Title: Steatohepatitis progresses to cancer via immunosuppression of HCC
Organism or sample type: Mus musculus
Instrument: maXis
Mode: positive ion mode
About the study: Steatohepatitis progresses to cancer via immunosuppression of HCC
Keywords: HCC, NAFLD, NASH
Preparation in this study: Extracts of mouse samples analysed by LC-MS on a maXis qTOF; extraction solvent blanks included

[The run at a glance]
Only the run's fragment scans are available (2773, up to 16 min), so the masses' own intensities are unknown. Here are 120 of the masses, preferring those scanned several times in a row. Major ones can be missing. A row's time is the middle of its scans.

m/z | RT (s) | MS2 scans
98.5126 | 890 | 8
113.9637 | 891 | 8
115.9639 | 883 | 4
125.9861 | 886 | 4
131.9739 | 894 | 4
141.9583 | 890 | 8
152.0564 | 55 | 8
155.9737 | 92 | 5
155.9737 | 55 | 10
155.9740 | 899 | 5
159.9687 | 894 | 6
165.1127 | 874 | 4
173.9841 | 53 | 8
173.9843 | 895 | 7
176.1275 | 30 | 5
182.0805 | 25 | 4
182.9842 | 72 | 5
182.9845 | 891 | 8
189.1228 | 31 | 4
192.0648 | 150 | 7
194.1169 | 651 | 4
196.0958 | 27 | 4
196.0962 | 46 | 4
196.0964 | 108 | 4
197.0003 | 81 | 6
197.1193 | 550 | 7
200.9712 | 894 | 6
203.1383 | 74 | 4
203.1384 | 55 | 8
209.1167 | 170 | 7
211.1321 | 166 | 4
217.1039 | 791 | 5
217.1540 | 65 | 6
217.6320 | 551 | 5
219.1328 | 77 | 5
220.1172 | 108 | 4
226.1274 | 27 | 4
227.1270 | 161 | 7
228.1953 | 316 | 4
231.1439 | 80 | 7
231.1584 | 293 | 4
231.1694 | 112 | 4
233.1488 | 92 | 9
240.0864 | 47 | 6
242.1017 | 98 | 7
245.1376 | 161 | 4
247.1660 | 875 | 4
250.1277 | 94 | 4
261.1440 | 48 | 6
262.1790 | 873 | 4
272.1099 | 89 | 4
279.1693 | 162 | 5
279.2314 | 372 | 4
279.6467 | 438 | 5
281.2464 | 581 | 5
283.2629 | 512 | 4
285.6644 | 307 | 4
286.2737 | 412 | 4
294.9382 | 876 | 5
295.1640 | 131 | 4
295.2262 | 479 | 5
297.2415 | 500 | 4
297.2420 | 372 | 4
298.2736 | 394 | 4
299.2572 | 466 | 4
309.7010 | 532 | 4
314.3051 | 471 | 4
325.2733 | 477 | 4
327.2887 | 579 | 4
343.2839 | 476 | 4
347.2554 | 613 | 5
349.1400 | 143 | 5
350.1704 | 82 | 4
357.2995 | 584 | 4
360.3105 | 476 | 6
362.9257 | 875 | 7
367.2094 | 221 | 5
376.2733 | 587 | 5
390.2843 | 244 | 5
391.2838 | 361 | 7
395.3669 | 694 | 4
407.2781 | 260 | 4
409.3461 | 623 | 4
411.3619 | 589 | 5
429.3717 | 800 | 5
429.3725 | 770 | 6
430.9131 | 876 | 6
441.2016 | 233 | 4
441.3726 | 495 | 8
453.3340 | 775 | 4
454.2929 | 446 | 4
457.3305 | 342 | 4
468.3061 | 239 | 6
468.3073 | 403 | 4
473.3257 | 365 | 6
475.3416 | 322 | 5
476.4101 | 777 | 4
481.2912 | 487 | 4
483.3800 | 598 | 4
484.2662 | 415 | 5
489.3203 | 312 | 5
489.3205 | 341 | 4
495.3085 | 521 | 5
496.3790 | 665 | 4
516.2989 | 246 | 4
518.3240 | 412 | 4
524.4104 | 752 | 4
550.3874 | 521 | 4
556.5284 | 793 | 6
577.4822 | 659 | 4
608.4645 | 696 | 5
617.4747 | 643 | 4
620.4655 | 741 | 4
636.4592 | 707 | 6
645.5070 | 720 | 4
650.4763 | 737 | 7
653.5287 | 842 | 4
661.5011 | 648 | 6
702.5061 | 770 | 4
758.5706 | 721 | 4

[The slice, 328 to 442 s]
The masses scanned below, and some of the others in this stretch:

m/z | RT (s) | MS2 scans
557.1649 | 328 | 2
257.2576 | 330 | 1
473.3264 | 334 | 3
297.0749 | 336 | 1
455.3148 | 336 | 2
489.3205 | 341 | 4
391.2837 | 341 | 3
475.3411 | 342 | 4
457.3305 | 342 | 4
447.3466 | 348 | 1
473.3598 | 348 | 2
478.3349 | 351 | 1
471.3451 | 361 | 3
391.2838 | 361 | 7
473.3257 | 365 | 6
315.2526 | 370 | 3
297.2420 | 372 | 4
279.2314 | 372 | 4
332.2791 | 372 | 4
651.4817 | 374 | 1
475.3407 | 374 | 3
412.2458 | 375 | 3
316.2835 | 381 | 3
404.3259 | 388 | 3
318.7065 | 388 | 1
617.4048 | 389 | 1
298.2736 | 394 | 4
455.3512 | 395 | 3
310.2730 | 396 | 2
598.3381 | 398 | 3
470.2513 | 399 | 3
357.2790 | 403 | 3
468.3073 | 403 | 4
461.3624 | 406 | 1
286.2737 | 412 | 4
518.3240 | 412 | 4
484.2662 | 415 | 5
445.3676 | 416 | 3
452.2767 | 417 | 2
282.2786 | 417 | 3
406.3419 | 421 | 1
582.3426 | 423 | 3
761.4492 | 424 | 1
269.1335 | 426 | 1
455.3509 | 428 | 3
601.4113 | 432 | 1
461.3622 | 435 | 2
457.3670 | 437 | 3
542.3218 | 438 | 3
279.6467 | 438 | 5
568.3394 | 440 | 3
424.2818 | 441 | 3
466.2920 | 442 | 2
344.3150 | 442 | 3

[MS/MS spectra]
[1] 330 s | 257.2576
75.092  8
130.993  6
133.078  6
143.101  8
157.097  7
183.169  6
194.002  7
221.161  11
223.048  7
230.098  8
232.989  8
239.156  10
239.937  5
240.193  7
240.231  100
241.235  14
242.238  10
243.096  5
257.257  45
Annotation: Ion C15H33N2O+, likely [M+H]+ of C15H32N2O; structure open. Confidence 0.91.
Fragment ions: 257.257: C15H33N2O+ (precursor); 240.231: C15H30NO+ loss of NH3; 75.092: C3H11N2+
Ranked candidates for C15H32N2O [M+H]+: N-(3-aminopropyl)dodecanamide, CCCCCCCCCCCC(=O)NCCCN: 0.44; not listed: 0.56

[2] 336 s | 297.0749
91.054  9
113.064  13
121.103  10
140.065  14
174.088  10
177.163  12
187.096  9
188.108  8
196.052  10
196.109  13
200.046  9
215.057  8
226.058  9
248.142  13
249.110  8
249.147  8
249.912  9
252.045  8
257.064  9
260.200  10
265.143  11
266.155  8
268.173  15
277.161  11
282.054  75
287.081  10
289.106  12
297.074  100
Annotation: Best ion formula, uncertain: C17H13O5+.

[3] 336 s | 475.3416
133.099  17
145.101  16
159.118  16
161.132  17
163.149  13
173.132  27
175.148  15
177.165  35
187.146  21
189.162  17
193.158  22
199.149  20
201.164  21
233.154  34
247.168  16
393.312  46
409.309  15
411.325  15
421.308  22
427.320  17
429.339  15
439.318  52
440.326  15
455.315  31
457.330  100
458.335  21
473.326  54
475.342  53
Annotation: Ion formula C29H47O5+; adduct and structure open. Confidence 0.99.
Fragment ions: 475.342: C29H47O5+ (precursor); 457.330: C29H45O4+ loss of H2O; 440.326: C29H44O3+•; 439.318: C29H43O3+ loss of 2 H2O; 427.320: C28H43O3+ loss of CH4O2; 421.308: C29H41O2+ loss of 3 H2O; 411.325: C28H43O2+ loss of CH2O2 + H2O; 409.309: C28H41O2+; 393.312: C28H41O+; 247.168: C16H23O2+; 233.154: C15H21O2+; 201.164: C15H21+; 199.149: C15H19+; 193.158: C13H21O+; 189.162: C14H21+; 177.165: C13H21+; 175.148: C13H19+; 173.132: C13H17+; 163.149: C12H19+; 161.132: C12H17+; 145.101: C11H13+

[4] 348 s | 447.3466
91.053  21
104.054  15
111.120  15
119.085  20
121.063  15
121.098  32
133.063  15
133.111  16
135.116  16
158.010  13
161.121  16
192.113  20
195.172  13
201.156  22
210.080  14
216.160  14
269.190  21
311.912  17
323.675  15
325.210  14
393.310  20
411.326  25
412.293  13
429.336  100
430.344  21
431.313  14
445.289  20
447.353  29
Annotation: Ion formula C28H47O4+; adduct and structure open. Much of the strong signal is not assigned to this ion.

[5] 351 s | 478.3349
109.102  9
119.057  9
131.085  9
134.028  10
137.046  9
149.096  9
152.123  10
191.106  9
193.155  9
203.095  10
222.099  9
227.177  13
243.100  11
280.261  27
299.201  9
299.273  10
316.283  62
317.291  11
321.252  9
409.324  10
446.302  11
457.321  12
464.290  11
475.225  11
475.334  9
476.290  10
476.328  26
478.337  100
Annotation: Losses from the precursor: C6H10O5 to 316.283. Small ions: 149.096 C10H13O+, 131.085 C10H11+, 109.102 C8H13+.

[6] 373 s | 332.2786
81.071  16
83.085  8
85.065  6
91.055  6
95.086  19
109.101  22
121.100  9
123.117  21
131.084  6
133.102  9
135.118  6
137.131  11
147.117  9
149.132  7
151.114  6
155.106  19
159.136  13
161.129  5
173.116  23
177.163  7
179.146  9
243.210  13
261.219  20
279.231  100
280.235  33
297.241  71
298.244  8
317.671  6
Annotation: Ion C18H38NO4+, likely [M+NH4]+ of C18H34O4; structure open. Confidence 0.95.
Fragment ions: 297.241: C18H33O3+ loss of H2O + NH3; 279.231: C18H31O2+ loss of 2 H2O + NH3; 261.219: C18H29O+; 243.210: C18H27+; 177.163: C13H21+; 173.116: C9H17O3+; 155.106: C9H15O2+; 149.132: C11H17+; 147.117: C11H15+; 137.131: C10H17+; 135.118: C10H15+; 133.102: C10H13+; 131.084: C10H11+; 123.117: C9H15+; 109.101: C8H13+; 95.086: C7H11+; 91.055: C7H7+; 85.065: C5H9O+; 83.085: C6H11+; 81.071: C6H9+

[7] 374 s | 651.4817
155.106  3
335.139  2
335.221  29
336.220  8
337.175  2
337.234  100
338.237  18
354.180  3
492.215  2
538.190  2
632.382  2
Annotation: Comes out with scan 6, and the two masses fit one molecule, C18H34O4, as [M+NH4]+ there and [2M+Na]+ here. So this ion is probably C36H68NaO8+.

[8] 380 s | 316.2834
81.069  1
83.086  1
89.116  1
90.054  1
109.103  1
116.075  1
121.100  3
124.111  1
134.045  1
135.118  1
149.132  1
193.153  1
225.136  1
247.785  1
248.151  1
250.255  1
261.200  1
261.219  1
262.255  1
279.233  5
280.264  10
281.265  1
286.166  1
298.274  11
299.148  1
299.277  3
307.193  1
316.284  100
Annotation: Ion formula C18H38NO3+; adduct and structure open. Confidence 0.96.
Fragment ions: 316.284: C18H38NO3+ (precursor); 298.274: C18H36NO2+ loss of H2O; 280.264: C18H34NO+ loss of 2 H2O; 149.132: C11H17+; 124.111: C8H14N+; 121.100: C9H13+; 90.054: C3H8NO2+; 83.086: C6H11+; 81.069: C6H9+

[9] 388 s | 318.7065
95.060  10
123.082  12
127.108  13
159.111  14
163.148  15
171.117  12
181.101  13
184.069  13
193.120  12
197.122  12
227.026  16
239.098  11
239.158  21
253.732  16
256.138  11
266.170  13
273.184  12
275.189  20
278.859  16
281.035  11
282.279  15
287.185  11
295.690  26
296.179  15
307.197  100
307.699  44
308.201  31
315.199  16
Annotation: Small ions: 95.060 C5H7N2+.

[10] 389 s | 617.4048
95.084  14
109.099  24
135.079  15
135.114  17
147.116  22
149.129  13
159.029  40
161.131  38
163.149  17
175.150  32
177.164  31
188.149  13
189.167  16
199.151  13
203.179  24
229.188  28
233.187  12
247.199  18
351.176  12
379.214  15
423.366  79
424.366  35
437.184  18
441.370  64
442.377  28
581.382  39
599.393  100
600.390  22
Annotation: Ion formula C36H57O8+; adduct and structure open. Confidence 0.97.
Fragment ions: 599.393: C36H55O7+ loss of H2O; 581.382: C36H53O6+ loss of 2 H2O; 442.377: C30H50O2+•; 441.370: C30H49O2+; 203.179: C15H23+; 177.164: C13H21+; 163.149: C12H19+; 161.131: C12H17+; 159.029: C6H7O5+; 147.116: C11H15+; 135.079: C9H11O+; 95.084: C7H11+

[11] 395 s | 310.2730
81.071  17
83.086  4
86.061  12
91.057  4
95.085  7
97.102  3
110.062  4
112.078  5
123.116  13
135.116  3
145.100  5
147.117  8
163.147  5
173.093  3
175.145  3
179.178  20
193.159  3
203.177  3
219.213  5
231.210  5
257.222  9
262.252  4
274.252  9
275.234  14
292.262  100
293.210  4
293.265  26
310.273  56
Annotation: Ion formula C19H36NO2+; adduct and structure open. Confidence 1.00.
Fragment ions: 310.273: C19H36NO2+ (precursor); 292.262: C19H34NO+ loss of H2O; 274.252: C19H32N+ loss of 2 H2O; 262.252: C18H32N+ loss of CH4O2; 231.210: C17H27+; 179.178: C13H23+; 163.147: C12H19+; 147.117: C11H15+; 145.100: C11H13+; 123.116: C9H15+; 95.085: C7H11+; 86.061: C4H8NO+; 83.086: C6H11+; 81.071: C6H9+

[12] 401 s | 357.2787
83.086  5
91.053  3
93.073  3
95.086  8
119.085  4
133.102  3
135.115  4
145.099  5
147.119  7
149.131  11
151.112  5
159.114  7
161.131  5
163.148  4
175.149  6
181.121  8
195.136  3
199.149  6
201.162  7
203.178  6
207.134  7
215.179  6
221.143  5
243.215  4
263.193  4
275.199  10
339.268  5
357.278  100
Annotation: The ion is best explained as C24H37O2+.
Fragment ions: 357.278: C24H37O2+ (precursor); 339.268: C24H35O+ loss of H2O; 275.199: C18H27O2+ loss of C6H10; 215.179: C16H23+; 203.178: C15H23+; 201.162: C15H21+; 199.149: C15H19+; 181.121: C11H17O2+; 175.149: C13H19+; 163.148: C12H19+; 151.112: C10H15O+; 149.131: C11H17+; 119.085: C9H11+; 95.086: C7H11+; 83.086: C6H11+

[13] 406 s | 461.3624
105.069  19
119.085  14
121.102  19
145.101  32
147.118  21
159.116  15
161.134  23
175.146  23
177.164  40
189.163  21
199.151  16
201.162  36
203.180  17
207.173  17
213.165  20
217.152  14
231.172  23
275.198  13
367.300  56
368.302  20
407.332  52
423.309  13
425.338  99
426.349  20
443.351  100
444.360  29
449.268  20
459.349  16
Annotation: Ion formula C29H49O4+; adduct and structure open. Confidence 1.00.
Fragment ions: 444.360: C29H48O3+•; 443.351: C29H47O3+ loss of H2O; 426.349: C29H46O2+•; 425.338: C29H45O2+ loss of 2 H2O; 407.332: C29H43O+ loss of 3 H2O; 367.300: C26H39O+; 231.172: C16H23O+; 207.173: C14H23O+; 203.180: C15H23+; 201.162: C15H21+; 189.163: C14H21+; 177.164: C13H21+; 159.116: C12H15+; 145.101: C11H13+; 121.102: C9H13+; 119.085: C9H11+; 105.069: C8H9+

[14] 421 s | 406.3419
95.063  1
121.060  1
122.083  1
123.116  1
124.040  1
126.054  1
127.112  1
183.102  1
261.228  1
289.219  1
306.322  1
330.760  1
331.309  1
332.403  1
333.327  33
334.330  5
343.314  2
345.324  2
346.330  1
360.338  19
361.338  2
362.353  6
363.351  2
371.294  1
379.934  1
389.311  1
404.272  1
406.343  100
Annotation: Ion C24H44N3O2+, likely [M+H]+ of C24H43N3O2; structure open. Confidence 0.95. Likely class: Carboxylic acids and derivatives.
Fragment ions: 406.343: C24H44N3O2+ (precursor); 362.353: C23H44N3+ loss of CO2; 360.338: C23H42N3+ loss of CH2O2; 345.324: C23H41N2+ loss of CH3NO2; 333.327: C22H41N2+ loss of C2H3NO2

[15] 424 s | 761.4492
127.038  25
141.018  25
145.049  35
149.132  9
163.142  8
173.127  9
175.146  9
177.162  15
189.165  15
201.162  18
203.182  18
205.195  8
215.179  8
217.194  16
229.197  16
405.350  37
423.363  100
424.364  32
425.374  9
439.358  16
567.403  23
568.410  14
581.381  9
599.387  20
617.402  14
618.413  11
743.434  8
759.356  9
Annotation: Best ion formula, uncertain: C42H65O12+. Confidence 0.61.
Fragment ions: 743.434: C42H63O11+ loss of H2O; 618.413: C36H58O8+•; 617.402: C36H57O8+; 581.381: C36H53O6+; 568.410: C36H56O5+•; 567.403: C36H55O5+; 439.358: C30H47O2+; 425.374: C30H49O+; 423.363: C30H47O+; 405.350: C30H45+; 217.194: C16H25+; 215.179: C16H23+; 205.195: C15H25+; 201.162: C15H21+; 149.132: C11H17+; 145.049: C6H9O4+; 141.018: C6H5O4+; 127.038: C6H7O3+
Ranked candidates for C42H64O12 [M+H]+: CC1=C(O)C(=O)CC(OC2CC(C)(C)CC3C4=CCC5C6(C)CCC(OC7OC(C(=O)O)C(O)C(O)C7O)C(C)(CO)C6CCC5(C)C4(C)CCC23C)O1: 0.38; not listed: 0.62

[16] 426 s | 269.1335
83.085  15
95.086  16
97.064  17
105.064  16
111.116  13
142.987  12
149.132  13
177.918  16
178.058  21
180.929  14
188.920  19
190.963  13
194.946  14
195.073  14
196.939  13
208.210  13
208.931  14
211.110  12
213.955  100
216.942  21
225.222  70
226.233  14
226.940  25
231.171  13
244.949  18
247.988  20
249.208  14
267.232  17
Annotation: Small ions: 111.116 C8H15+, 95.086 C7H11+, 83.085 C6H11+.

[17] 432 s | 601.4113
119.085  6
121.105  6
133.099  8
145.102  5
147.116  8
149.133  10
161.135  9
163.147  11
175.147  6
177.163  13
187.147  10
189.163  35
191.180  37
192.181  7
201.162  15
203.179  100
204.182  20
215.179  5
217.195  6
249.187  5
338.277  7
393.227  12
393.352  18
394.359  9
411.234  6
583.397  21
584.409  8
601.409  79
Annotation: Ion formula C36H57O7+; adduct and structure open. Confidence 0.98.
Fragment ions: 601.409: C36H57O7+ (precursor); 583.397: C36H55O6+ loss of H2O; 411.234: C22H35O7+; 393.352: C29H45+; 393.227: C22H33O6+; 217.195: C16H25+; 215.179: C16H23+; 203.179: C15H23+; 201.162: C15H21+; 191.180: C14H23+; 189.163: C14H21+; 187.147: C14H19+; 177.163: C13H21+; 175.147: C13H19+; 163.147: C12H19+; 149.133: C11H17+; 147.116: C11H15+; 119.085: C9H11+

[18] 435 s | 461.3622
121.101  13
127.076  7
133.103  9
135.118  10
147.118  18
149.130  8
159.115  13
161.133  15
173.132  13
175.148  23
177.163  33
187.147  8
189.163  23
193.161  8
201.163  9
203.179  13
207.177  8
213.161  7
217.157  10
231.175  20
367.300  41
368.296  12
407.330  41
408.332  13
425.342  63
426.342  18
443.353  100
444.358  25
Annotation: Ion formula C29H49O4+; adduct and structure open. Confidence 1.00.
Fragment ions: 443.353: C29H47O3+ loss of H2O; 425.342: C29H45O2+ loss of 2 H2O; 407.330: C29H43O+ loss of 3 H2O; 367.300: C26H39O+; 231.175: C16H23O+; 203.179: C15H23+; 201.163: C15H21+; 189.163: C14H21+; 187.147: C14H19+; 177.163: C13H21+; 175.148: C13H19+; 173.132: C13H17+; 161.133: C12H17+; 147.118: C11H15+; 135.118: C10H15+; 127.076: C7H11O2+; 121.101: C9H13+

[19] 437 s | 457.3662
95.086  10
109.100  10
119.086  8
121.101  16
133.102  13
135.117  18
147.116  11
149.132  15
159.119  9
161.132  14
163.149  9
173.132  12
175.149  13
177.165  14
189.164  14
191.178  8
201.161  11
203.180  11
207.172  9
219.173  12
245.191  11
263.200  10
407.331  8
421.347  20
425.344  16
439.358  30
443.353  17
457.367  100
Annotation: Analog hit: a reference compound | C=C(C)C1CCC2(C(=O)O)CCC3(C)C(CCC4C5(C)CCC(=O)C(C)(C)C5C(O)CC43C)C12 | [M+H]+ | delta -13.9793 | +H2 -O. Formula C30H48O3, [M+H]+. The scaffold is a hypothesis.
Fragment ions: 457.367: C30H49O3+ (precursor); 439.358: C30H47O2+ loss of H2O; 421.347: C30H45O+ loss of 2 H2O; 407.331: C29H43O+; 219.173: C15H23O+; 203.180: C15H23+; 191.178: C14H23+; 189.164: C14H21+; 177.165: C13H21+; 175.149: C13H19+; 173.132: C13H17+; 163.149: C12H19+; 161.132: C12H17+; 149.132: C11H17+; 147.116: C11H15+; 135.117: C10H15+; 133.102: C10H13+; 121.101: C9H13+; 119.086: C9H11+; 109.100: C8H13+; 95.086: C7H11+

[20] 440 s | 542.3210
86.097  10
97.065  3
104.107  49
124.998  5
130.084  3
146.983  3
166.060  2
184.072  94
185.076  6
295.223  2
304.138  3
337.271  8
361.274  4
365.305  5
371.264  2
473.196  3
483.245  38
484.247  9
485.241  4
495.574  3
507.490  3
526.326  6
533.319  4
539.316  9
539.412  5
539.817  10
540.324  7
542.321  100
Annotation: Ion formula C26H50NNaO7P+; adduct and structure open. Confidence 0.97.
Fragment ions: 542.321: C26H50NNaO7P+ (precursor); 483.245: C23H41NaO7P+ loss of C3H9N; 365.305: C23H41O3+; 361.274: C23H37O3+; 104.107: C5H14NO+; 86.097: C5H12N+

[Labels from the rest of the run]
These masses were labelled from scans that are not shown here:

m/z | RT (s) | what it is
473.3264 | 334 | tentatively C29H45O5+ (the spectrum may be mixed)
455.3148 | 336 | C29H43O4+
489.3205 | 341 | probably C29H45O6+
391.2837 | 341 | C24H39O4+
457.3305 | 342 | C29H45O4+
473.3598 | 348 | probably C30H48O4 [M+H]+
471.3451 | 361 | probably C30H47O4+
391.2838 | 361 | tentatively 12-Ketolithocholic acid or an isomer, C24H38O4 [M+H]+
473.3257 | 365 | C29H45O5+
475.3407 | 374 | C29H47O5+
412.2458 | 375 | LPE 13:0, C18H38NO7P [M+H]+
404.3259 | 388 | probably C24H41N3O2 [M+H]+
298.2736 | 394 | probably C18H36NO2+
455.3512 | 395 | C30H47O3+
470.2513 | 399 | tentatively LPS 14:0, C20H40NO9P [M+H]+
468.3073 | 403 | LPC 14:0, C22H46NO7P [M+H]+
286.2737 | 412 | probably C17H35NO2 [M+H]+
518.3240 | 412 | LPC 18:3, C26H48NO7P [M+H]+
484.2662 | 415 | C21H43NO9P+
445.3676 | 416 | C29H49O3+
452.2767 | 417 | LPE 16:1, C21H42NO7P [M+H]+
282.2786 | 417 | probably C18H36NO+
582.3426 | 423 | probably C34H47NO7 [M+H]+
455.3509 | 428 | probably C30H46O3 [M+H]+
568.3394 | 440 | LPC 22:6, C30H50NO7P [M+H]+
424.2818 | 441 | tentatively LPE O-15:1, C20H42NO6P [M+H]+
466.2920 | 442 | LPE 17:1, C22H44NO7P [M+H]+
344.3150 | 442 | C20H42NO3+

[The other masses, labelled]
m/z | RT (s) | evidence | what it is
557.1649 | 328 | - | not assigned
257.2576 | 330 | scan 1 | probably C15H32N2O [M+H]+
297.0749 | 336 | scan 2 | tentatively C17H13O5+
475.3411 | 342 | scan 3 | C29H47O5+
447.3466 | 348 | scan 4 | probably C28H47O4+ (the spectrum may be mixed)
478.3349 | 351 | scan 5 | not assigned
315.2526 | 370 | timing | probably [M+H]+ of the molecule that gives 332.2791 (C18H34O4)
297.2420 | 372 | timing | probably [M+H-H2O]+ of the molecule that gives 332.2791 (C18H34O4)
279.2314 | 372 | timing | probably [M+H-2H2O]+ of the molecule that gives 332.2791 (C18H34O4)
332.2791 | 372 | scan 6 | probably C18H34O4 [M+NH4]+
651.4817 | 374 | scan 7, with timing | probably [2M+Na]+ of the molecule that gives 332.2791 (C18H34O4)
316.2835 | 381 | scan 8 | C18H38NO3+
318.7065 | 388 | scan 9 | not assigned
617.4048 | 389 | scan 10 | C36H57O8+
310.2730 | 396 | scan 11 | C19H36NO2+
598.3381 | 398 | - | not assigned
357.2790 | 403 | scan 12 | C24H37O2+
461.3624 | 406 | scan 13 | C29H49O4+
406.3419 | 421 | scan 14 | probably C24H43N3O2 [M+H]+
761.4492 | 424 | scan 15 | tentatively C42H65O12+
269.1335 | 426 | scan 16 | not assigned
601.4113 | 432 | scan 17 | C36H57O7+
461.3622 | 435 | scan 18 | C29H49O4+
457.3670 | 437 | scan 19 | probably C30H48O3 [M+H]+
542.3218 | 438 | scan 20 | C26H50NNaO7P+
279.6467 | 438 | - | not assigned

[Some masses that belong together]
- At 372 s, 5 masses probably come from one molecule, C18H34O4: 332.2791 [M+NH4]+, 315.2526 [M+H]+, 297.2420 [M+H-H2O]+, 279.2314 [M+H-2H2O]+ and 651.4817 [2M+Na]+.